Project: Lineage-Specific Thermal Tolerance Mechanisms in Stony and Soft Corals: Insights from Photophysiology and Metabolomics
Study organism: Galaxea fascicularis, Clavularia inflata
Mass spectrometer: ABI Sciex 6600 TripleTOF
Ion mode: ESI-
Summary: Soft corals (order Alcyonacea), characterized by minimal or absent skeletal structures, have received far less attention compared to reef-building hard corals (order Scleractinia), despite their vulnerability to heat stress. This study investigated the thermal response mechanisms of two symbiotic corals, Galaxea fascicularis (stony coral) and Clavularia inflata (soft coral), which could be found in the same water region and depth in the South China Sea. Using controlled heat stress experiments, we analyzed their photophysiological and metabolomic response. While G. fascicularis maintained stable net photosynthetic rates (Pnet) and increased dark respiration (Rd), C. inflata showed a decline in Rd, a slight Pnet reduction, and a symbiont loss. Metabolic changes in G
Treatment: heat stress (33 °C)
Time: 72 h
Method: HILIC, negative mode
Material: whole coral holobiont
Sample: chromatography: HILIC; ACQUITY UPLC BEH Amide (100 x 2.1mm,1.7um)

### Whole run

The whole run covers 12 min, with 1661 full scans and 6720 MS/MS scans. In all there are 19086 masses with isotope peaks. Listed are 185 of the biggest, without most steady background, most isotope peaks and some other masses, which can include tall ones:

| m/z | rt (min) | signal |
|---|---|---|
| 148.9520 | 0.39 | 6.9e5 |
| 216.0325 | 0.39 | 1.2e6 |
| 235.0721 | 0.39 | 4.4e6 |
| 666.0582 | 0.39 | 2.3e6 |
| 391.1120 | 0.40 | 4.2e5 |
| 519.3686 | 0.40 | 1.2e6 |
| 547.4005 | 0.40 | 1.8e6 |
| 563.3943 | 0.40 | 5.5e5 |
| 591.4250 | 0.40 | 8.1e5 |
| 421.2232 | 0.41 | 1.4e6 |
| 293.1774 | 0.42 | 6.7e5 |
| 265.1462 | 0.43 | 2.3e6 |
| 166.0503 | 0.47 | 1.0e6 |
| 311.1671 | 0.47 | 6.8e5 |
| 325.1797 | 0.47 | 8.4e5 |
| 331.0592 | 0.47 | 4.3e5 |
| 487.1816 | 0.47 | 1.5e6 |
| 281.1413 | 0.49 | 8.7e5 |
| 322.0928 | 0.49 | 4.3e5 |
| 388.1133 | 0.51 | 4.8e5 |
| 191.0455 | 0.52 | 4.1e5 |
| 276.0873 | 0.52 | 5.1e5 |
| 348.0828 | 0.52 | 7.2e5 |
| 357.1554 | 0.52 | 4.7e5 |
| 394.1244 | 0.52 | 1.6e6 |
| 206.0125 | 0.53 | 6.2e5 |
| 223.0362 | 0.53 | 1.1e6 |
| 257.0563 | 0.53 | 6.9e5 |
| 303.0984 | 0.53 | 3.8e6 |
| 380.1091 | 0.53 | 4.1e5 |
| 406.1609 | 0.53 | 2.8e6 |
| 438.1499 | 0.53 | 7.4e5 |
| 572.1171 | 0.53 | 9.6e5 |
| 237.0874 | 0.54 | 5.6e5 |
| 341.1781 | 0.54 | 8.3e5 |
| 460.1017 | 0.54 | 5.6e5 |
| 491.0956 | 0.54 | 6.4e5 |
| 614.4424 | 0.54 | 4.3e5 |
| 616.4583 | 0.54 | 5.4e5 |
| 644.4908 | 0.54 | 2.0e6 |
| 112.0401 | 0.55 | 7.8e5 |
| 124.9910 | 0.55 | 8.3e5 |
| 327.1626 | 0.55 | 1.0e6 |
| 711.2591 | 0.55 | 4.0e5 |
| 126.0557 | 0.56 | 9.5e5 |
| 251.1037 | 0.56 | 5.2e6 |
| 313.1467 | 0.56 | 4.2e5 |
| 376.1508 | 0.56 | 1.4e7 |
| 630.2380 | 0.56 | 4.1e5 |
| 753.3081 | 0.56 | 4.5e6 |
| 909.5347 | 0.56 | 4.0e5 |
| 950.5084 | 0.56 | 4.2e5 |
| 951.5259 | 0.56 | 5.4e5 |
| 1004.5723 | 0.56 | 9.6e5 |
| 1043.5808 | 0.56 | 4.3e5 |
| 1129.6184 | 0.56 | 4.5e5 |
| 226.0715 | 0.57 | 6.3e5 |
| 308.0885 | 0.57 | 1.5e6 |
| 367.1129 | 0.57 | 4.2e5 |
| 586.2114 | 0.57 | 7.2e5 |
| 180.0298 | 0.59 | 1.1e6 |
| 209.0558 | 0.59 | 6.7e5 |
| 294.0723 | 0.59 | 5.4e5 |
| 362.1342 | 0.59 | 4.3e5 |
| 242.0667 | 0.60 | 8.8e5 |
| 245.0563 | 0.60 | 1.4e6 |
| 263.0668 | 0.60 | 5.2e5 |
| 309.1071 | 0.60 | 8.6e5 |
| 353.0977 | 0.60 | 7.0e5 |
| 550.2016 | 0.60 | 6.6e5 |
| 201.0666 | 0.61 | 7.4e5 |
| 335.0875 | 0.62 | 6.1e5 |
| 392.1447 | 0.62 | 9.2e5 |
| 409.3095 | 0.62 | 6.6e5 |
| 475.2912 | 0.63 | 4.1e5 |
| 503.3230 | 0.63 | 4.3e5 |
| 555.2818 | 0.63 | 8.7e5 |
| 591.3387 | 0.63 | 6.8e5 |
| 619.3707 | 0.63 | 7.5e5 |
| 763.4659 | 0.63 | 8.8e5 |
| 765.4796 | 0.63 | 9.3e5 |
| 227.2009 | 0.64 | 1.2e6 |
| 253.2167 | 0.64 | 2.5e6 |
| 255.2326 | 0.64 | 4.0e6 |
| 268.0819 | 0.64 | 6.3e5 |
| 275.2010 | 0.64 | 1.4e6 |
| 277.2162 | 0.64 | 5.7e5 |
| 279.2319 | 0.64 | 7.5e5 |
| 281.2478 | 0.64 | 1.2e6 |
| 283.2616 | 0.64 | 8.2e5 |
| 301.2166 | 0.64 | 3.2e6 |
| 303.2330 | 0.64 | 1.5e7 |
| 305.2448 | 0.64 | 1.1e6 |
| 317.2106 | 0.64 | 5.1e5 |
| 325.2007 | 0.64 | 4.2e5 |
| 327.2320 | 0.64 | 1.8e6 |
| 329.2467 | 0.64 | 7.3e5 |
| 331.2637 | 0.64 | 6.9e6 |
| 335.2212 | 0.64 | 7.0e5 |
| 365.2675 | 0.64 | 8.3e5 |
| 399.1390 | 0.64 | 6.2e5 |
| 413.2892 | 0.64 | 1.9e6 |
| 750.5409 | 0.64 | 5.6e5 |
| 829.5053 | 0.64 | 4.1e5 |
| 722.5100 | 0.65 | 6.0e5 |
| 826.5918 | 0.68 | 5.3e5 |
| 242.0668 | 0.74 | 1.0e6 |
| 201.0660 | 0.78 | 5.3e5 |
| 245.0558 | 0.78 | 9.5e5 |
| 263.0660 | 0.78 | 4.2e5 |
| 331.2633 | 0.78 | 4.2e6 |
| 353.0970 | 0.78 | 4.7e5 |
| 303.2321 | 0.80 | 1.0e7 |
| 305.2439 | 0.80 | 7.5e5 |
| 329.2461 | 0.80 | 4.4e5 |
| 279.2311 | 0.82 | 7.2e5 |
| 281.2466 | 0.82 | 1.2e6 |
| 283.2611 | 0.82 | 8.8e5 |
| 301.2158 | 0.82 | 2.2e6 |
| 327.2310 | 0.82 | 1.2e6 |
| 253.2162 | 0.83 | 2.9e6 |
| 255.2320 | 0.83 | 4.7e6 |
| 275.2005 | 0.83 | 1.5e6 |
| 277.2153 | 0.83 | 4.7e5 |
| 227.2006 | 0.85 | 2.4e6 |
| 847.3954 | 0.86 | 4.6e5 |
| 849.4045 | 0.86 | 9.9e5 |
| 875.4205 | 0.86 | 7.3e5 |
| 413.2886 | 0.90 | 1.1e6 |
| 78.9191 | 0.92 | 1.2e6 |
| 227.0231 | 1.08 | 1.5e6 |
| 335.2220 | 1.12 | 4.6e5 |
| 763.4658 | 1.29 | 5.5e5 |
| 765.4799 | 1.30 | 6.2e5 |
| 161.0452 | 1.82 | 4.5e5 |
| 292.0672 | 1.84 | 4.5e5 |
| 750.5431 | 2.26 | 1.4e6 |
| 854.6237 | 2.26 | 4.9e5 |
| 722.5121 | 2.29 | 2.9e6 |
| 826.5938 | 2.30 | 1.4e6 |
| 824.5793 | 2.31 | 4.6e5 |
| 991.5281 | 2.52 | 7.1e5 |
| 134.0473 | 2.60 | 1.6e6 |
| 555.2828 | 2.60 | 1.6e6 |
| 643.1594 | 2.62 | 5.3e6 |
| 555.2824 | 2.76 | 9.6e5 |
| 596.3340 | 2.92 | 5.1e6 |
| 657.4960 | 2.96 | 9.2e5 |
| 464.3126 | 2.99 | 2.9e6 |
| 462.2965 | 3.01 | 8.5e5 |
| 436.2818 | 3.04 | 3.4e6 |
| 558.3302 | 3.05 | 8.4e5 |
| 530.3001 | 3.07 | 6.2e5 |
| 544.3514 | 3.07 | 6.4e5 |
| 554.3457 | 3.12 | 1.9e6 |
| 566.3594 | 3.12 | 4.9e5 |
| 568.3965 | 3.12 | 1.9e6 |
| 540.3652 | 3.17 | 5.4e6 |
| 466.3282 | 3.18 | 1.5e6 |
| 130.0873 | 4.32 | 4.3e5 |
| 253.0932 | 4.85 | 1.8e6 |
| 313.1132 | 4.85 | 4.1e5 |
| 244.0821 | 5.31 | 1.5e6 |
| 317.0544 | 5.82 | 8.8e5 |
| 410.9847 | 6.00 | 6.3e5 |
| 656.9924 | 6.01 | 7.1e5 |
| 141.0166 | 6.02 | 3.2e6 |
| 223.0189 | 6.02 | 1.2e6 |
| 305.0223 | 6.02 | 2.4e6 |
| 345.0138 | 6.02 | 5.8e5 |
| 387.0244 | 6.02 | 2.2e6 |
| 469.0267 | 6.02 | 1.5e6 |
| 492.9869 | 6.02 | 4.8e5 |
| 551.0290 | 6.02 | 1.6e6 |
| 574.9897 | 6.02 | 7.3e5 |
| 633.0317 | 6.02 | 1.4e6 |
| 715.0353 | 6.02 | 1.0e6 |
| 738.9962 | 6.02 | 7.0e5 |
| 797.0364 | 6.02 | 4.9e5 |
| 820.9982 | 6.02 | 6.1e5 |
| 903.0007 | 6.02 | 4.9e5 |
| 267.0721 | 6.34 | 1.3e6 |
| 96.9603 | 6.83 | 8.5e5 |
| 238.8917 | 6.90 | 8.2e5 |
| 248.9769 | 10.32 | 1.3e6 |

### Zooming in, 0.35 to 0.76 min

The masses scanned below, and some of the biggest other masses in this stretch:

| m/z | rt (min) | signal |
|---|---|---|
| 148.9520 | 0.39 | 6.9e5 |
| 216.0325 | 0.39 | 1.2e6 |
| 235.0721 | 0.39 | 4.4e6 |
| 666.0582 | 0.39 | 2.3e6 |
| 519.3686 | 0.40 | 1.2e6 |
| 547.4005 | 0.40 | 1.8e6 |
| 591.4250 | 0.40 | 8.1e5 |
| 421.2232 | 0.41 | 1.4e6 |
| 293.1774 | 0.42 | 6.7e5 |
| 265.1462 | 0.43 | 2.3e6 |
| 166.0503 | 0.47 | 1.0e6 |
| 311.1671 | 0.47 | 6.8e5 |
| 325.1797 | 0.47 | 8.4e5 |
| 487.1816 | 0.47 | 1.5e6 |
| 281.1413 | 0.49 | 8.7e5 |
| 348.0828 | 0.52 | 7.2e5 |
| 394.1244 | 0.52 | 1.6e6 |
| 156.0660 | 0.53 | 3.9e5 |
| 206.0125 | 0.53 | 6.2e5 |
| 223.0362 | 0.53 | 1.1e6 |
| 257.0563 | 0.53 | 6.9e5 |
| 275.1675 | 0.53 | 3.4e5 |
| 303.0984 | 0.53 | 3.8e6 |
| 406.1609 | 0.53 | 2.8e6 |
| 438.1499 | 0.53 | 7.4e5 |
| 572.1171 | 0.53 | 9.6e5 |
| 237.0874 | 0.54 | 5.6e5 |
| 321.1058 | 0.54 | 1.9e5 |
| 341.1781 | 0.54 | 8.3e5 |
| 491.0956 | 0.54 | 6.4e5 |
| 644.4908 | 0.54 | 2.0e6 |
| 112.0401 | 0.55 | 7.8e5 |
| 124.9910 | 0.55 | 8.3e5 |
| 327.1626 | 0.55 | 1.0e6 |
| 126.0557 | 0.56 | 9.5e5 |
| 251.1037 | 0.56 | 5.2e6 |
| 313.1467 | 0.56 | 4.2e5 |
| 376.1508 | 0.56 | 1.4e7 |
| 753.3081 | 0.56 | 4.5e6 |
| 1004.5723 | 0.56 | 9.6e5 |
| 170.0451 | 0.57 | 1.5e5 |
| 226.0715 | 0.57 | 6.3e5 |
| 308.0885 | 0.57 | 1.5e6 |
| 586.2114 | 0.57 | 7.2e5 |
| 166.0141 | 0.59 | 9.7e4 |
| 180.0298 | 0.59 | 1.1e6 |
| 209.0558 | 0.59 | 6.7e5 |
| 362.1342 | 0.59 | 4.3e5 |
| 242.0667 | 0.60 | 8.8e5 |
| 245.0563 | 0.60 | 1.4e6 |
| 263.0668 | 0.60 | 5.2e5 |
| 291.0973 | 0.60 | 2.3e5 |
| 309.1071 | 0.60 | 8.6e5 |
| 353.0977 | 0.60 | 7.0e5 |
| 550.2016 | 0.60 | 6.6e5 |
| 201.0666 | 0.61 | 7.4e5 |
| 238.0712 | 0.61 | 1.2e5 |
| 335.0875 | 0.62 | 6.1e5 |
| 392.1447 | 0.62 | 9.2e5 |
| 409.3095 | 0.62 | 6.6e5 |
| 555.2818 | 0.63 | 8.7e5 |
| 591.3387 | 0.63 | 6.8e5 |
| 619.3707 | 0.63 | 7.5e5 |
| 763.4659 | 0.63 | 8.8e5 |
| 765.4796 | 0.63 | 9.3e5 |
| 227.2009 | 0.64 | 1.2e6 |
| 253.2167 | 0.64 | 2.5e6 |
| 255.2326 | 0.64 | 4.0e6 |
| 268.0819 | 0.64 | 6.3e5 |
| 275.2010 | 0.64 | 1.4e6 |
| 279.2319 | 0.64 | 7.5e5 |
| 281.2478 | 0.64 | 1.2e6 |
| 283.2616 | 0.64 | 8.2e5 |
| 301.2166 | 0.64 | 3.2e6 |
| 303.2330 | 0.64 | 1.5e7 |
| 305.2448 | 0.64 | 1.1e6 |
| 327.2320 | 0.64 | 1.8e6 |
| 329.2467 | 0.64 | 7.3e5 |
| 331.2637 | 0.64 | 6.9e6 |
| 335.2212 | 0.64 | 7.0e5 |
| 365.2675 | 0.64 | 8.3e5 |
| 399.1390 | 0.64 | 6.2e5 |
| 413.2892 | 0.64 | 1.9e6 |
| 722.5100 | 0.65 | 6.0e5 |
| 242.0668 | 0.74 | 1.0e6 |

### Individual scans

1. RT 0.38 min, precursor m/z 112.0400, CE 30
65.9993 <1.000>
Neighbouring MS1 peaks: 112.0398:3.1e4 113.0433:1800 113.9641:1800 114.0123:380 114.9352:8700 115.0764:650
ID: [M-H]- of C5H7NO2, probably Ethyl cyanoacetate, CCOC(=O)CC#N. This scan alone may not settle the call.
Peak assignments:
- 65.9993 C3NO- (loss of C2H6O)
Chance of each structure for C5H7NO2 [M-H]-:
- Ethyl cyanoacetate, CCOC(=O)CC#N, p=0.76
- other, p=0.24

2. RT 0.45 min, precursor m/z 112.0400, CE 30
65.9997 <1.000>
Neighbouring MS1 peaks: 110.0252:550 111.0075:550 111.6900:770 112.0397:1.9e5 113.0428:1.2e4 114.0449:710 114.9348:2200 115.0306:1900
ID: [M-H]- of C5H7NO2, probably Ethyl cyanoacetate, CCOC(=O)CC#N. This scan alone may not settle the call.
Peak assignments:
- 65.9997 C3NO- (loss of C2H6O)
Chance of each structure for C5H7NO2 [M-H]-:
- Ethyl cyanoacetate, CCOC(=O)CC#N, p=0.76
- other, p=0.24

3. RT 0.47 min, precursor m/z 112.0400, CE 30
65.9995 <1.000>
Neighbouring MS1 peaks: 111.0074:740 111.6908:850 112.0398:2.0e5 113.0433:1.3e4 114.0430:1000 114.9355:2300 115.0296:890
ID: [M-H]- of C5H7NO2; a weak lead is Ethyl cyanoacetate, CCOC(=O)CC#N or something close to it. Likely class: Carboxylic acids and derivatives.
Peak assignments:
- 65.9995 C3NO- (loss of C2H6O)
Chance of each structure for C5H7NO2 [M-H]-:
- Ethyl cyanoacetate, CCOC(=O)CC#N, p=0.48
- other, p=0.52

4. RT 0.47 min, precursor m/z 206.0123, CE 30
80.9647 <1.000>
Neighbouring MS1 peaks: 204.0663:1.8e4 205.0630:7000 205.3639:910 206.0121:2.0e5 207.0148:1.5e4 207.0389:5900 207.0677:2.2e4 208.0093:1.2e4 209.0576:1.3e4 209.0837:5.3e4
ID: Ion C6H8NO5S-, likely [M-H]- of C6H9NO5S; structure open. This scan alone may not settle the call.
Peak assignments:
- 80.9647 HO3S-
Chance of each structure for C6H9NO5S [M-H]-:
- 1-ethyl-2,5-dioxopyrrolidine-3-sulfonic acid, CCN1C(=O)CC(S(=O)(=O)O)C1=O, p=0.13
- other, p=0.87

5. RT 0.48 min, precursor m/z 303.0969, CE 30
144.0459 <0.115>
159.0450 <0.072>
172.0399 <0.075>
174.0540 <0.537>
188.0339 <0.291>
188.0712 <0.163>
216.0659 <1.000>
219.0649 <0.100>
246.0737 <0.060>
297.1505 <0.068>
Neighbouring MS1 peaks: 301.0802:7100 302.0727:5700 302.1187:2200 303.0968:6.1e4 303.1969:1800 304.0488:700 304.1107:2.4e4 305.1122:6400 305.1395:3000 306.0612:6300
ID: Ion C15H15N2O5-, likely [M-H]- of C15H16N2O5; structure open.
Peak assignments:
- 144.0459 C9H6NO-
- 159.0450 C10H7O2-
- 172.0399 C10H6NO2-
- 188.0339 C10H6NO3-
- 188.0712 C11H10NO2-
- 216.0659 C12H10NO3- (loss of C3H5NO2)
- 219.0649 C12H11O4- (loss of C3H4N2O)

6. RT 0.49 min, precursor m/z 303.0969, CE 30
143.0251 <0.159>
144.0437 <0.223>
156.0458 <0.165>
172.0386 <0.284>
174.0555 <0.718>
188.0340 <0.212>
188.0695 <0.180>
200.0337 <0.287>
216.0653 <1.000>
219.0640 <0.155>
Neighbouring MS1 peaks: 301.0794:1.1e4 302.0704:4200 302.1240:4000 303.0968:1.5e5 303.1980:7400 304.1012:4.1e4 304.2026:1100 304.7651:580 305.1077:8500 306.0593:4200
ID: Ion C15H15N2O5-, likely [M-H]- of C15H16N2O5; structure open.
Peak assignments:
- 156.0458 C10H6NO-
- 174.0555 C10H8NO2-
- 188.0340 C10H6NO3-
- 200.0337 C11H6NO3-
- 216.0653 C12H10NO3- (loss of C3H5NO2)
- 219.0640 C12H11O4- (loss of C3H4N2O)

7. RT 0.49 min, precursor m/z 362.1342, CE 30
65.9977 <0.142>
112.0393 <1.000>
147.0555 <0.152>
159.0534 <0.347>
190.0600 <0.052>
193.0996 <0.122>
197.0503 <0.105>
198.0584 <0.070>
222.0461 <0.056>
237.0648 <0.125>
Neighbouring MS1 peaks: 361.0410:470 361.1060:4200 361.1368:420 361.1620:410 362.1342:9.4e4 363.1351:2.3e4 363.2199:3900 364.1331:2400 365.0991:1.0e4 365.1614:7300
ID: Tentative composition C17H20N3O6-. Another ion of the same compound would help confirm this.
Peak assignments:
- 65.9977 C3NO-
- 112.0393 C5H6NO2-
- 147.0555 C8H7N2O-
- 193.0996 C10H13N2O2-
- 198.0584 C12H8NO2-

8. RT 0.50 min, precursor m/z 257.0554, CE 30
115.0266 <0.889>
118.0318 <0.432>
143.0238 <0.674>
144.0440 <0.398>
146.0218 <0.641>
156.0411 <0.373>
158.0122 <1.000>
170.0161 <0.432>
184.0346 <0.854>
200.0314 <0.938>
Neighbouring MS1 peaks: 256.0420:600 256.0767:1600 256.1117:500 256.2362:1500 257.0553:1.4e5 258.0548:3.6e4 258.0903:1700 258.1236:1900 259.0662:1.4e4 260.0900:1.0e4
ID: Tentative composition C13H9N2O4-. This scan alone may not settle the call.

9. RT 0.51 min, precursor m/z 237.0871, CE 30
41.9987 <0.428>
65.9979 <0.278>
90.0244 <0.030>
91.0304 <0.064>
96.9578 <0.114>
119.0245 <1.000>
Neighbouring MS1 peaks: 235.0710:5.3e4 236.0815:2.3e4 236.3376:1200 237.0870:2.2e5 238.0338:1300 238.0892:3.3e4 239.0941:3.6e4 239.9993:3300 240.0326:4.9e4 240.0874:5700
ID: Ion C11H13N2O4-, likely [M-H]- of C11H14N2O4; structure open.
Peak assignments:
- 41.9987 CNO-
- 65.9979 C3NO-
- 91.0304 C5H3N2-

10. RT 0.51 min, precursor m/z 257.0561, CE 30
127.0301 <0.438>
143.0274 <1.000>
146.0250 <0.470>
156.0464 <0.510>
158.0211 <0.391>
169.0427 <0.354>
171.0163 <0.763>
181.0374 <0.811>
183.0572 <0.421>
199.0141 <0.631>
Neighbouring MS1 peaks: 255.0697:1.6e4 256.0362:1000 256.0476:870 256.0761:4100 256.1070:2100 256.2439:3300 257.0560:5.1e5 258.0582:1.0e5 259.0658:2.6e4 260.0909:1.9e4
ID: Tentative composition C13H9N2O4-. This scan alone may not settle the call.
Peak assignments:
- 156.0464 C10H6NO-
- 183.0572 C11H7N2O- (loss of C2H2O3)

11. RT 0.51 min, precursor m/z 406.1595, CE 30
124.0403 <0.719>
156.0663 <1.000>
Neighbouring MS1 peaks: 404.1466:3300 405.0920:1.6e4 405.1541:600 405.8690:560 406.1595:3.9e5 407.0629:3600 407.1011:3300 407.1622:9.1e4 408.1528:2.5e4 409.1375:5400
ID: Tentative composition C19H24N3O7-.
Peak assignments:
- 124.0403 C6H6NO2-
- 156.0663 C7H10NO3-

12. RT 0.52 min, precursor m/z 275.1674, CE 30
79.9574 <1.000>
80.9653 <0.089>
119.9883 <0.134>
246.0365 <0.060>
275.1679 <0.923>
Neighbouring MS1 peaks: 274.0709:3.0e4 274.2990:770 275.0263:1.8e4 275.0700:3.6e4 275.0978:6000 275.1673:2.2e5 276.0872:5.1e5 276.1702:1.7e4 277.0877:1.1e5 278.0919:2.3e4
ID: Ion C14H27O3S-, likely [M-H]- of C14H28O3S; structure open. Likely class: Organic sulfonic acids and derivatives.
Peak assignments:
- 80.9653 HO3S-
- 275.1679 precursor
Chance of each structure for C14H28O3S [M-H]-:
- tetradec-1-ene-1-sulfonic acid, CCCCCCCCCCCCC=CS(=O)(=O)O, p=0.44
- other, p=0.56

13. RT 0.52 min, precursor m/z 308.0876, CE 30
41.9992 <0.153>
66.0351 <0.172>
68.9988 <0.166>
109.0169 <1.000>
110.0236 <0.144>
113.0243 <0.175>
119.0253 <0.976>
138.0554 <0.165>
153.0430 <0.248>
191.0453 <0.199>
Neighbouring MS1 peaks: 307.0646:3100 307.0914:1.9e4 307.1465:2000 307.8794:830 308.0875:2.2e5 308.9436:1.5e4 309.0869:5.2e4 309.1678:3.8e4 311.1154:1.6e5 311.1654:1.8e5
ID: Ion C13H14N3O6-, likely [M-H]- of C13H15N3O6; structure open.
Peak assignments:
- 41.9992 CNO-
- 66.0351 C4H4N-
- 68.9988 C3HO2-
- 110.0236 C5H4NO2-
- 113.0243 C5H5O3-
- 138.0554 C7H8NO2-
- 191.0453 C9H7N2O3-

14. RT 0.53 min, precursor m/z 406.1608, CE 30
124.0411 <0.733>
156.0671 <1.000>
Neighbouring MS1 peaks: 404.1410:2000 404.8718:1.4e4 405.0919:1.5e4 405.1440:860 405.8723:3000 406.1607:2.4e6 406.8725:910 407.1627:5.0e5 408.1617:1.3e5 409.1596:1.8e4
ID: Tentative composition C19H24N3O7-.
Peak assignments:
- 124.0411 C6H6NO2-
- 156.0671 C7H10NO3-

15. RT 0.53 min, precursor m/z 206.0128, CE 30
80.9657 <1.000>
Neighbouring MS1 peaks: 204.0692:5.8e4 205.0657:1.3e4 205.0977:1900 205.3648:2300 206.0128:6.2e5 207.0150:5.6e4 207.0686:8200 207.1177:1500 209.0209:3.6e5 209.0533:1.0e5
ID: Ion C6H8NO5S-, likely [M-H]- of C6H9NO5S; structure open.
Peak assignments:
- 80.9657 HO3S-
Chance of each structure for C6H9NO5S [M-H]-:
- 1-ethyl-2,5-dioxopyrrolidine-3-sulfonic acid, CCN1C(=O)CC(S(=O)(=O)O)C1=O, p=0.15
- other, p=0.85

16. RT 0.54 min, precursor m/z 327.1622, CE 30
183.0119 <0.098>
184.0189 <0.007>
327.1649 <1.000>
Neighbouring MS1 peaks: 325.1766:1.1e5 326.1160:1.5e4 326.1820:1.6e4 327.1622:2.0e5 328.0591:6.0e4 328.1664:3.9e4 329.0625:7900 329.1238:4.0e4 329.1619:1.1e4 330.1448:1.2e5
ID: Ion C17H27O4S-, likely [M-H]- of C17H28O4S; structure open. Likely class: Benzene and substituted derivatives.
Peak assignments:
- 183.0119 C8H7O3S-
- 327.1649 precursor

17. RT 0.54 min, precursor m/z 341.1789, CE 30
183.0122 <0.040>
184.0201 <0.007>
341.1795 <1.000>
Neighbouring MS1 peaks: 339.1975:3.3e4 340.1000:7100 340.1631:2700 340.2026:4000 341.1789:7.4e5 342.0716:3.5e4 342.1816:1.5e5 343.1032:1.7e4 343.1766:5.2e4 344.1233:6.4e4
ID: Ion C18H29O4S-, likely [M-H]- of C18H30O4S; structure open. Likely class: Benzene and substituted derivatives.
Peak assignments:
- 183.0122 C8H7O3S-
- 341.1795 precursor

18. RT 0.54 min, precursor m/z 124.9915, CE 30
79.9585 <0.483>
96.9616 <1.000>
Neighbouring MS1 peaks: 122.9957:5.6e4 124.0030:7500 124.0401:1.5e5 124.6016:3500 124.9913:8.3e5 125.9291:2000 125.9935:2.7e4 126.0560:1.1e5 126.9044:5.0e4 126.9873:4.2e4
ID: [M-H]- of C2H6O4S, probably Ethyl sulfate, CCOS(=O)(=O)O. Likely class: Organic sulfuric acids and derivatives.
Peak assignments:
- 96.9616 HO4S- hydrogen sulfate
Chance of each structure for C2H6O4S [M-H]-:
- Ethyl sulfate, CCOS(=O)(=O)O, p=0.80
- other, p=0.20

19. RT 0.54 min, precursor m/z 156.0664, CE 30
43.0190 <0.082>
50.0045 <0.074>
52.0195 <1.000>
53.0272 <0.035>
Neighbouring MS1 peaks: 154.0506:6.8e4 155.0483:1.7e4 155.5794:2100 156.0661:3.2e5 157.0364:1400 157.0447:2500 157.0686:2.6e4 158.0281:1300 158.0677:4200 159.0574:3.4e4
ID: Ion C7H10NO3-, likely [M-H]- of C7H11NO3; structure open.
Peak assignments:
- 43.0190 C2H3O-
- 50.0045 C3N-
- 52.0195 C3H2N-
Chance of each structure for C7H11NO3 [M-H]-:
- ethyl 2-cyano-3-methoxypropanoate, CCOC(=O)C(C#N)COC, p=0.15
- other, p=0.85

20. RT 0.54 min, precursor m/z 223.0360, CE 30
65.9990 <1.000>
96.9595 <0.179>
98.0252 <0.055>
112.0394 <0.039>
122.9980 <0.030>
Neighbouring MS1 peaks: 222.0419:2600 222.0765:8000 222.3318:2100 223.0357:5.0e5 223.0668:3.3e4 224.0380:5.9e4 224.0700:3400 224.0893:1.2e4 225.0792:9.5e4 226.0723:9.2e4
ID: Ion C9H7N2O5-, likely [M+HCOO]- of C8H6N2O3; structure open. Another ion of the same compound would help confirm this.
Peak assignments:
- 65.9990 C3NO-
- 98.0252 C4H4NO2-

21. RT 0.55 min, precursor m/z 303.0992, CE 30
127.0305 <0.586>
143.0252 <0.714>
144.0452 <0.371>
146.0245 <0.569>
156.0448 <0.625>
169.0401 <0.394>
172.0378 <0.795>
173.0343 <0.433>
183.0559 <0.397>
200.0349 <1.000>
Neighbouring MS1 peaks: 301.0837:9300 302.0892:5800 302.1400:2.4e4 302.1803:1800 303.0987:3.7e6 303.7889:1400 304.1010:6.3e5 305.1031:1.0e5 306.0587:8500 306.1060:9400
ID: Ion C15H15N2O5-, likely [M-H]- of C15H16N2O5; structure open.
Peak assignments:
- 144.0452 C9H6NO-
- 156.0448 C10H6NO-
- 173.0343 C9H5N2O2-
- 183.0559 C11H7N2O-
- 200.0349 C11H6NO3-

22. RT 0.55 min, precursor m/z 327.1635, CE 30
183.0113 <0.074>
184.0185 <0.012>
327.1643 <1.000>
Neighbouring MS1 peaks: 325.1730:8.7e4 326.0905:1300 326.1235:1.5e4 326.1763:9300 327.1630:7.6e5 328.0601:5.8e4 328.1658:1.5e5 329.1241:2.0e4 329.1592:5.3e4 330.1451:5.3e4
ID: Ion C17H27O4S-, likely [M-H]- of C17H28O4S; structure open. Likely class: Benzene and substituted derivatives.
Peak assignments:
- 183.0113 C8H7O3S-
- 327.1643 precursor

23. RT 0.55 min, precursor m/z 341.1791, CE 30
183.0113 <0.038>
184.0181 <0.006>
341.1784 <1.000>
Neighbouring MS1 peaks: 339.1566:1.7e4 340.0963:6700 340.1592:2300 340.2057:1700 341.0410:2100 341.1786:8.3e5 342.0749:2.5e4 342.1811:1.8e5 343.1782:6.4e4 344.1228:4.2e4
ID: Ion C18H29O4S-, likely [M-H]- of C18H30O4S; structure open. Likely class: Benzene and substituted derivatives.
Peak assignments:
- 183.0113 C8H7O3S-
- 341.1784 precursor

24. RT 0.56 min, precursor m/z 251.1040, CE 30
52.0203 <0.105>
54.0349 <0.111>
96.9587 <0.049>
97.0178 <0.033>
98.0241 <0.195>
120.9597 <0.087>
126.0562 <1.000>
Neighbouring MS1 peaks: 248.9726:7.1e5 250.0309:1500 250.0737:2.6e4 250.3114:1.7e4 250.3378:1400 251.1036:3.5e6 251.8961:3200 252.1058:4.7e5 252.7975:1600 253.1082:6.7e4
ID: Tentative composition C12H15N2O4-.
Peak assignments:
- 52.0203 C3H2N-
- 54.0349 C3H4N-
- 98.0241 C4H4NO2-
- 126.0562 C6H8NO2-

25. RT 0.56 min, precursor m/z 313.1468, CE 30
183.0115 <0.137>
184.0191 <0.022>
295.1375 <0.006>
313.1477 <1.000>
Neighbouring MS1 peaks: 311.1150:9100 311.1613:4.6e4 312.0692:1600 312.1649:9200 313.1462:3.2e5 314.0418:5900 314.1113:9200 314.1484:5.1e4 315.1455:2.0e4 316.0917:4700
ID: Ion C16H25O4S-, likely [M-H]- of C16H26O4S; structure open. Likely class: Benzene and substituted derivatives.
Peak assignments:
- 183.0115 C8H7O3S-
- 295.1375 C16H23O3S- (loss of H2O)
- 313.1477 precursor

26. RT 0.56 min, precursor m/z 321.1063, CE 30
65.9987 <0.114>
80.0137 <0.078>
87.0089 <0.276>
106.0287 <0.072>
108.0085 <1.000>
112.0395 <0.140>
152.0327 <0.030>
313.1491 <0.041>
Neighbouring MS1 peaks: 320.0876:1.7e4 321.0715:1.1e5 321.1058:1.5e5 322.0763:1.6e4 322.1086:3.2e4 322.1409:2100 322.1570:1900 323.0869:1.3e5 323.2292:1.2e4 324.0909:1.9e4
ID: Tentative composition C15H17N2O6-. Another ion of the same compound would help confirm this.
Peak assignments:
- 65.9987 C3NO-
- 80.0137 C4H2NO-
- 87.0089 C3H3O3-
- 106.0287 C6H4NO-
- 112.0395 C5H6NO2-

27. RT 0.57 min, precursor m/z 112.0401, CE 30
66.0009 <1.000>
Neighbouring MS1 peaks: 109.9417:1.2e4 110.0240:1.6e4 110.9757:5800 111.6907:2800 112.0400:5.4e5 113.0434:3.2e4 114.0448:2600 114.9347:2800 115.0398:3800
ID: Composition C5H6NO2-; not identified further. This scan alone may not settle the call. Some main peaks are unassigned, so the spectrum may be mixed.

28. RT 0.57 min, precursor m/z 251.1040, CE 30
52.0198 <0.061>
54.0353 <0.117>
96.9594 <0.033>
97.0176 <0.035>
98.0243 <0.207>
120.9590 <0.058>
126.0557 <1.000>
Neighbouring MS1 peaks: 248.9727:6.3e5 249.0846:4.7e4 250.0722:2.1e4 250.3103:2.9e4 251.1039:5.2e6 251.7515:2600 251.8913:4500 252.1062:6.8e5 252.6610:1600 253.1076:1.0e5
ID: Tentative composition C12H15N2O4-.
Peak assignments:
- 52.0198 C3H2N-
- 54.0353 C3H4N-
- 98.0243 C4H4NO2-
- 126.0557 C6H8NO2-

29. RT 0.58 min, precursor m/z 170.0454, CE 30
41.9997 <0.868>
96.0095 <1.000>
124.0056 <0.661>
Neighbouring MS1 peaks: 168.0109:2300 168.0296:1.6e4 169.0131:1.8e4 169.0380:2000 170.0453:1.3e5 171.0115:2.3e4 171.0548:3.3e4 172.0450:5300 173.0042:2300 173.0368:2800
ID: Composition C7H8NO4-; not identified further.
Peak assignments:
- 41.9997 CNO-
- 96.0095 C4H2NO2- (loss of C3H6O2)

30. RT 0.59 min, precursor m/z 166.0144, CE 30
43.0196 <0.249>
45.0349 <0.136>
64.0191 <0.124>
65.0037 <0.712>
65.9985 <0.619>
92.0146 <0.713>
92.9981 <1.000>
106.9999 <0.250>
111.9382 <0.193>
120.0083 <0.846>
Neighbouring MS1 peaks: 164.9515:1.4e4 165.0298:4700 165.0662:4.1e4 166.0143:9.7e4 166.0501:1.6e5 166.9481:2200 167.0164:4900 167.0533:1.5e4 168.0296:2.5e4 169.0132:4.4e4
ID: Composition C7H4NO4-; not identified further.
Peak assignments:
- 64.0191 C4H2N-
- 65.0037 C4HO-
- 65.9985 C3NO-

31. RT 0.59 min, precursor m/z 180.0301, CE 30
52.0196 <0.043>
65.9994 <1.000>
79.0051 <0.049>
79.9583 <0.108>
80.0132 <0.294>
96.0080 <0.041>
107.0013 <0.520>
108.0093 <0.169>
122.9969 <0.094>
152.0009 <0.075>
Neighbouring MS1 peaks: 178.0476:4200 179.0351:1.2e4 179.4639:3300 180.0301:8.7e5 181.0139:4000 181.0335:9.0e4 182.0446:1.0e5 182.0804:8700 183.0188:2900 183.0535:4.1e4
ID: Ion C8H6NO4-, likely [M-H]- of C8H7NO4; structure open.
Peak assignments:
- 52.0196 C3H2N-
- 65.9994 C3NO-
- 80.0132 C4H2NO-
- 96.0080 C4H2NO2- (loss of C4H4O2)

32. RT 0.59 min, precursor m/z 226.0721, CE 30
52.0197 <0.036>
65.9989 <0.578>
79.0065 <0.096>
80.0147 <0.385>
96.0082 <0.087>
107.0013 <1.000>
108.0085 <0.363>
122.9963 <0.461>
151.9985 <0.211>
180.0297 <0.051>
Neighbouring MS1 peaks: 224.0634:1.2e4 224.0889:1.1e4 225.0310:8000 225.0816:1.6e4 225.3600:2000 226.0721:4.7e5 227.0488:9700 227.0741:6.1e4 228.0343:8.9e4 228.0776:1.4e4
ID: Ion C10H12NO5-, likely [M-H]- of C10H13NO5; structure open. Likely class: Pyrroles.
Peak assignments:
- 65.9989 C3NO-
- 80.0147 C4H2NO-
- 96.0082 C4H2NO2-
- 180.0297 C8H6NO4- (loss of C2H6O)
Chance of each structure for C10H13NO5 [M-H]-:
- diethyl 3-hydroxy-1H-pyrrole-2,5-dicarboxylate, CCOC(=O)c1cc(O)c(C(=O)OCC)[nH]1, p=0.09
- diethyl 3-hydroxy-1H-pyrrole-2,4-dicarboxylate, CCOC(=O)c1c[nH]c(C(=O)OCC)c1O, p=0.06
- other, p=0.85

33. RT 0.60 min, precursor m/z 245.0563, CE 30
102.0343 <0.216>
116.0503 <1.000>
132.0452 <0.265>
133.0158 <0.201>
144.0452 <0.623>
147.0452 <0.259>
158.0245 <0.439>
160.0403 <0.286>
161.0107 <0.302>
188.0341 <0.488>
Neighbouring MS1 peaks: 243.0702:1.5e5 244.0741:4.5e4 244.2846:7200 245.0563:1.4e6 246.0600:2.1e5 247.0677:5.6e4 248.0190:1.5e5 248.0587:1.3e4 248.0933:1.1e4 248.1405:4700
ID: Ion C12H9N2O4-, likely [M-H]- of C12H10N2O4; structure open.
Peak assignments:
- 102.0343 C7H4N-
- 116.0503 C8H6N-
- 132.0452 C8H6NO-
- 144.0452 C9H6NO-
- 147.0452 C9H7O2- (loss of C3H2N2O2)
- 160.0403 C9H6NO2- (loss of C3H3NO2)
- 188.0341 C10H6NO3- (loss of C2H3NO)

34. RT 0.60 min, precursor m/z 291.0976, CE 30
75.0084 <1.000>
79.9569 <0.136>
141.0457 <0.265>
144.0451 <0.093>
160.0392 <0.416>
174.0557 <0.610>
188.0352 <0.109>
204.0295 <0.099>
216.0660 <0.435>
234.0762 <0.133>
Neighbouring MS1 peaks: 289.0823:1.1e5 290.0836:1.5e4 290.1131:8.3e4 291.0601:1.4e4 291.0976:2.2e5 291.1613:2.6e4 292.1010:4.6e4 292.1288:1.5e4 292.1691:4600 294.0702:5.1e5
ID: Tentative composition C14H15N2O5-.
Peak assignments:
- 75.0084 C2H3O3-
- 141.0457 C9H5N2-
- 144.0451 C9H6NO-
- 160.0392 C9H6NO2-
- 174.0557 C10H8NO2-
- 188.0352 C10H6NO3-
- 204.0295 C10H6NO4- (loss of C4H9NO)
- 216.0660 C12H10NO3- (loss of C2H5NO2)
- 234.0762 C12H12NO4- (loss of C2H3NO)

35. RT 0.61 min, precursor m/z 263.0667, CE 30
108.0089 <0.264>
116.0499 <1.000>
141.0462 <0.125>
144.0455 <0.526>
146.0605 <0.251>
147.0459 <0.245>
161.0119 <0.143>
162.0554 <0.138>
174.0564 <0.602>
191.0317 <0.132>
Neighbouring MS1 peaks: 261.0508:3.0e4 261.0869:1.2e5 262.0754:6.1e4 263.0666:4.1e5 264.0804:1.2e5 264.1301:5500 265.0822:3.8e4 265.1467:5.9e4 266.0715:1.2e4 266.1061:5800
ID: Tentative composition C12H11N2O5-.
Peak assignments:
- 116.0499 C8H6N-
- 141.0462 C9H5N2-
- 144.0455 C9H6NO-
- 146.0605 C9H8NO-
- 147.0459 C9H7O2-
- 162.0554 C9H8NO2-
- 174.0564 C10H8NO2- (loss of C2H3NO3)

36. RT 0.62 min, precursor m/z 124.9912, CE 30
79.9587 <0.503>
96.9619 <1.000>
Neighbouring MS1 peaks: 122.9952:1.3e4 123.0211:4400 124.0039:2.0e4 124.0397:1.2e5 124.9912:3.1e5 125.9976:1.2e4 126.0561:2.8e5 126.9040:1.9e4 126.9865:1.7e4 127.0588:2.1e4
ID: [M-H]- of C2H6O4S, probably Ethyl sulfate, CCOS(=O)(=O)O. Likely class: Organic sulfuric acids and derivatives.
Peak assignments:
- 96.9619 HO4S- hydrogen sulfate
Chance of each structure for C2H6O4S [M-H]-:
- Ethyl sulfate, CCOS(=O)(=O)O, p=0.80
- other, p=0.20

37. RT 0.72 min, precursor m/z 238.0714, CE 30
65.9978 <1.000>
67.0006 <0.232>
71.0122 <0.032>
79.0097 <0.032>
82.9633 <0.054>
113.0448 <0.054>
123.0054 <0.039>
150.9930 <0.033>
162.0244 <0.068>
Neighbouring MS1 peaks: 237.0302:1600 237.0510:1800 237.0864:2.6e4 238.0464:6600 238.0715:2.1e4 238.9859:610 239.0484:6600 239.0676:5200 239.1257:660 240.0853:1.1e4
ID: Tentative composition C11H12NO5-. Another ion of the same compound would help confirm this.
Peak assignments:
- 65.9978 C3NO-

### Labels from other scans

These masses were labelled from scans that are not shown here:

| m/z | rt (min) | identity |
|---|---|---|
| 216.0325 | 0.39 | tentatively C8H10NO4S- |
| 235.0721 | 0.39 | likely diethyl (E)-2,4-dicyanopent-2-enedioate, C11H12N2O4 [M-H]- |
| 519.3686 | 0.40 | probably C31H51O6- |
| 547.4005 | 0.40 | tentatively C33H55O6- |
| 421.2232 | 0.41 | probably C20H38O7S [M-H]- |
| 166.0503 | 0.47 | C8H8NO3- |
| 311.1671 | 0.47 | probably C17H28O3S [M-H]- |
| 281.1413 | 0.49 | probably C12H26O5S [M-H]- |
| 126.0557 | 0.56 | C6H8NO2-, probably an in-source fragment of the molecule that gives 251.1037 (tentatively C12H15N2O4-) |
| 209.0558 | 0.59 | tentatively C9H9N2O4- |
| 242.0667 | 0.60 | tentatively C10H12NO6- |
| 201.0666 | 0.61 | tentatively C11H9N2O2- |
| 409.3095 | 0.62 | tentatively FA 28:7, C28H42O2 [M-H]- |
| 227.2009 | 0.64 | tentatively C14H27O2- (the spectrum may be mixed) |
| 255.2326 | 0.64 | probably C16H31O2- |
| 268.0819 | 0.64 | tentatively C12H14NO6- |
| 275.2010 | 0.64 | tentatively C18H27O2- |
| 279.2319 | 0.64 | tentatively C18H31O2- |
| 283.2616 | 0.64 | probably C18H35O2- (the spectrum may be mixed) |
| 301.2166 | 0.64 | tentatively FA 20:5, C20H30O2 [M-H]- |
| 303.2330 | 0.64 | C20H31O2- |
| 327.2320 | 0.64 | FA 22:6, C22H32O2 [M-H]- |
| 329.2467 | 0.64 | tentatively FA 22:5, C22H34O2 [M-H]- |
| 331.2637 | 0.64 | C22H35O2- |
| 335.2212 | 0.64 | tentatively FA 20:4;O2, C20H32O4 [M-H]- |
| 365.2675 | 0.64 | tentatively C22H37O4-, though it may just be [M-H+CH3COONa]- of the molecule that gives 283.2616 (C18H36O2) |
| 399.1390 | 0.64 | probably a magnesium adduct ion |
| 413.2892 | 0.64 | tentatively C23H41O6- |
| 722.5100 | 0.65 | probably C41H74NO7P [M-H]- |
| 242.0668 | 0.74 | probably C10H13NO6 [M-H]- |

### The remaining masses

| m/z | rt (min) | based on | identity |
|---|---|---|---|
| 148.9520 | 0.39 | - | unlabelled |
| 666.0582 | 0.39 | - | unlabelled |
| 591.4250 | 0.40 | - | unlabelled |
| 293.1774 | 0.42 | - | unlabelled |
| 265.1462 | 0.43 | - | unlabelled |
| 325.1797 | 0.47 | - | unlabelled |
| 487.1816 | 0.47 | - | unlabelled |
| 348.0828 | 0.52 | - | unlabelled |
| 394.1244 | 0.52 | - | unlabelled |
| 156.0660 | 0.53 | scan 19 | probably C7H11NO3 [M-H]- |
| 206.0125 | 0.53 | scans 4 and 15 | probably C6H9NO5S [M-H]- |
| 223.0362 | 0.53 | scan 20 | probably C8H6N2O3 [M+HCOO]- |
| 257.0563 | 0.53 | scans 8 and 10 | tentatively C13H9N2O4- |
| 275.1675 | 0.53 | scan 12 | probably C14H28O3S [M-H]- |
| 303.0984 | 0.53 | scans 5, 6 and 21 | probably C15H16N2O5 [M-H]- |
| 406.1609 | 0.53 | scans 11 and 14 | tentatively C19H24N3O7- |
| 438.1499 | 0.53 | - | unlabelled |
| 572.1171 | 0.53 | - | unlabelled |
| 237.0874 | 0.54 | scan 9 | probably C11H14N2O4 [M-H]- |
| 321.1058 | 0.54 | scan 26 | tentatively C15H17N2O6- |
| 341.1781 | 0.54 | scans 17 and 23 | probably C18H30O4S [M-H]- |
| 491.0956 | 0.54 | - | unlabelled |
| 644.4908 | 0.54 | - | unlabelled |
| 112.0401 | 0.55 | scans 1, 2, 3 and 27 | likely Ethyl cyanoacetate, C5H7NO2 [M-H]- |
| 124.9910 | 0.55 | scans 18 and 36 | likely Ethyl sulfate, C2H6O4S [M-H]- |
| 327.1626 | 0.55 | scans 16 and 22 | probably C17H28O4S [M-H]- |
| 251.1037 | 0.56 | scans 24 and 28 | tentatively C12H15N2O4- |
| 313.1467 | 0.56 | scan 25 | probably C16H26O4S [M-H]- |
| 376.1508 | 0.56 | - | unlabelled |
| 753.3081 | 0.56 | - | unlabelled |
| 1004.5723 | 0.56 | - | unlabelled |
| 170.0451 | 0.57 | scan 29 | C7H8NO4- |
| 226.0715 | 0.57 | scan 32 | probably C10H13NO5 [M-H]- |
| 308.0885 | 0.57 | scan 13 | probably C13H15N3O6 [M-H]- |
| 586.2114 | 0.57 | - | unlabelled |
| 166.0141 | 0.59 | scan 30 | C7H4NO4- |
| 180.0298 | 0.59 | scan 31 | probably C8H7NO4 [M-H]- |
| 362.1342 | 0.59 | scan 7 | tentatively C17H20N3O6- |
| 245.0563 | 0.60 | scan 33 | probably C12H10N2O4 [M-H]- |
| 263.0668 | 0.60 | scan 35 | tentatively C12H11N2O5- |
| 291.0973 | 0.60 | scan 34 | tentatively C14H15N2O5- |
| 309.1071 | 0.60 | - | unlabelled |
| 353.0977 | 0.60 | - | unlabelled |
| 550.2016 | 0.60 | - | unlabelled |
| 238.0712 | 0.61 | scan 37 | tentatively C11H12NO5- |
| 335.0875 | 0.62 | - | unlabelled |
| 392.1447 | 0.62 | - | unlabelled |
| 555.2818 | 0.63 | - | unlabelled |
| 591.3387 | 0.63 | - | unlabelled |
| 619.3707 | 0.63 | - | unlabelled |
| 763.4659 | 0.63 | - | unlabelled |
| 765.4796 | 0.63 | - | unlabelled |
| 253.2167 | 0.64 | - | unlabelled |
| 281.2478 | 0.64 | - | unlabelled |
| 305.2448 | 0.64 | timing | probably [M+Na-2H]- of the molecule that gives 283.2616 (C18H36O2) |

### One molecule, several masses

- At 0.64 min, 2 masses probably come from one molecule, C18H36O2: 283.2616 [M-H]- and 305.2448 [M+Na-2H]-.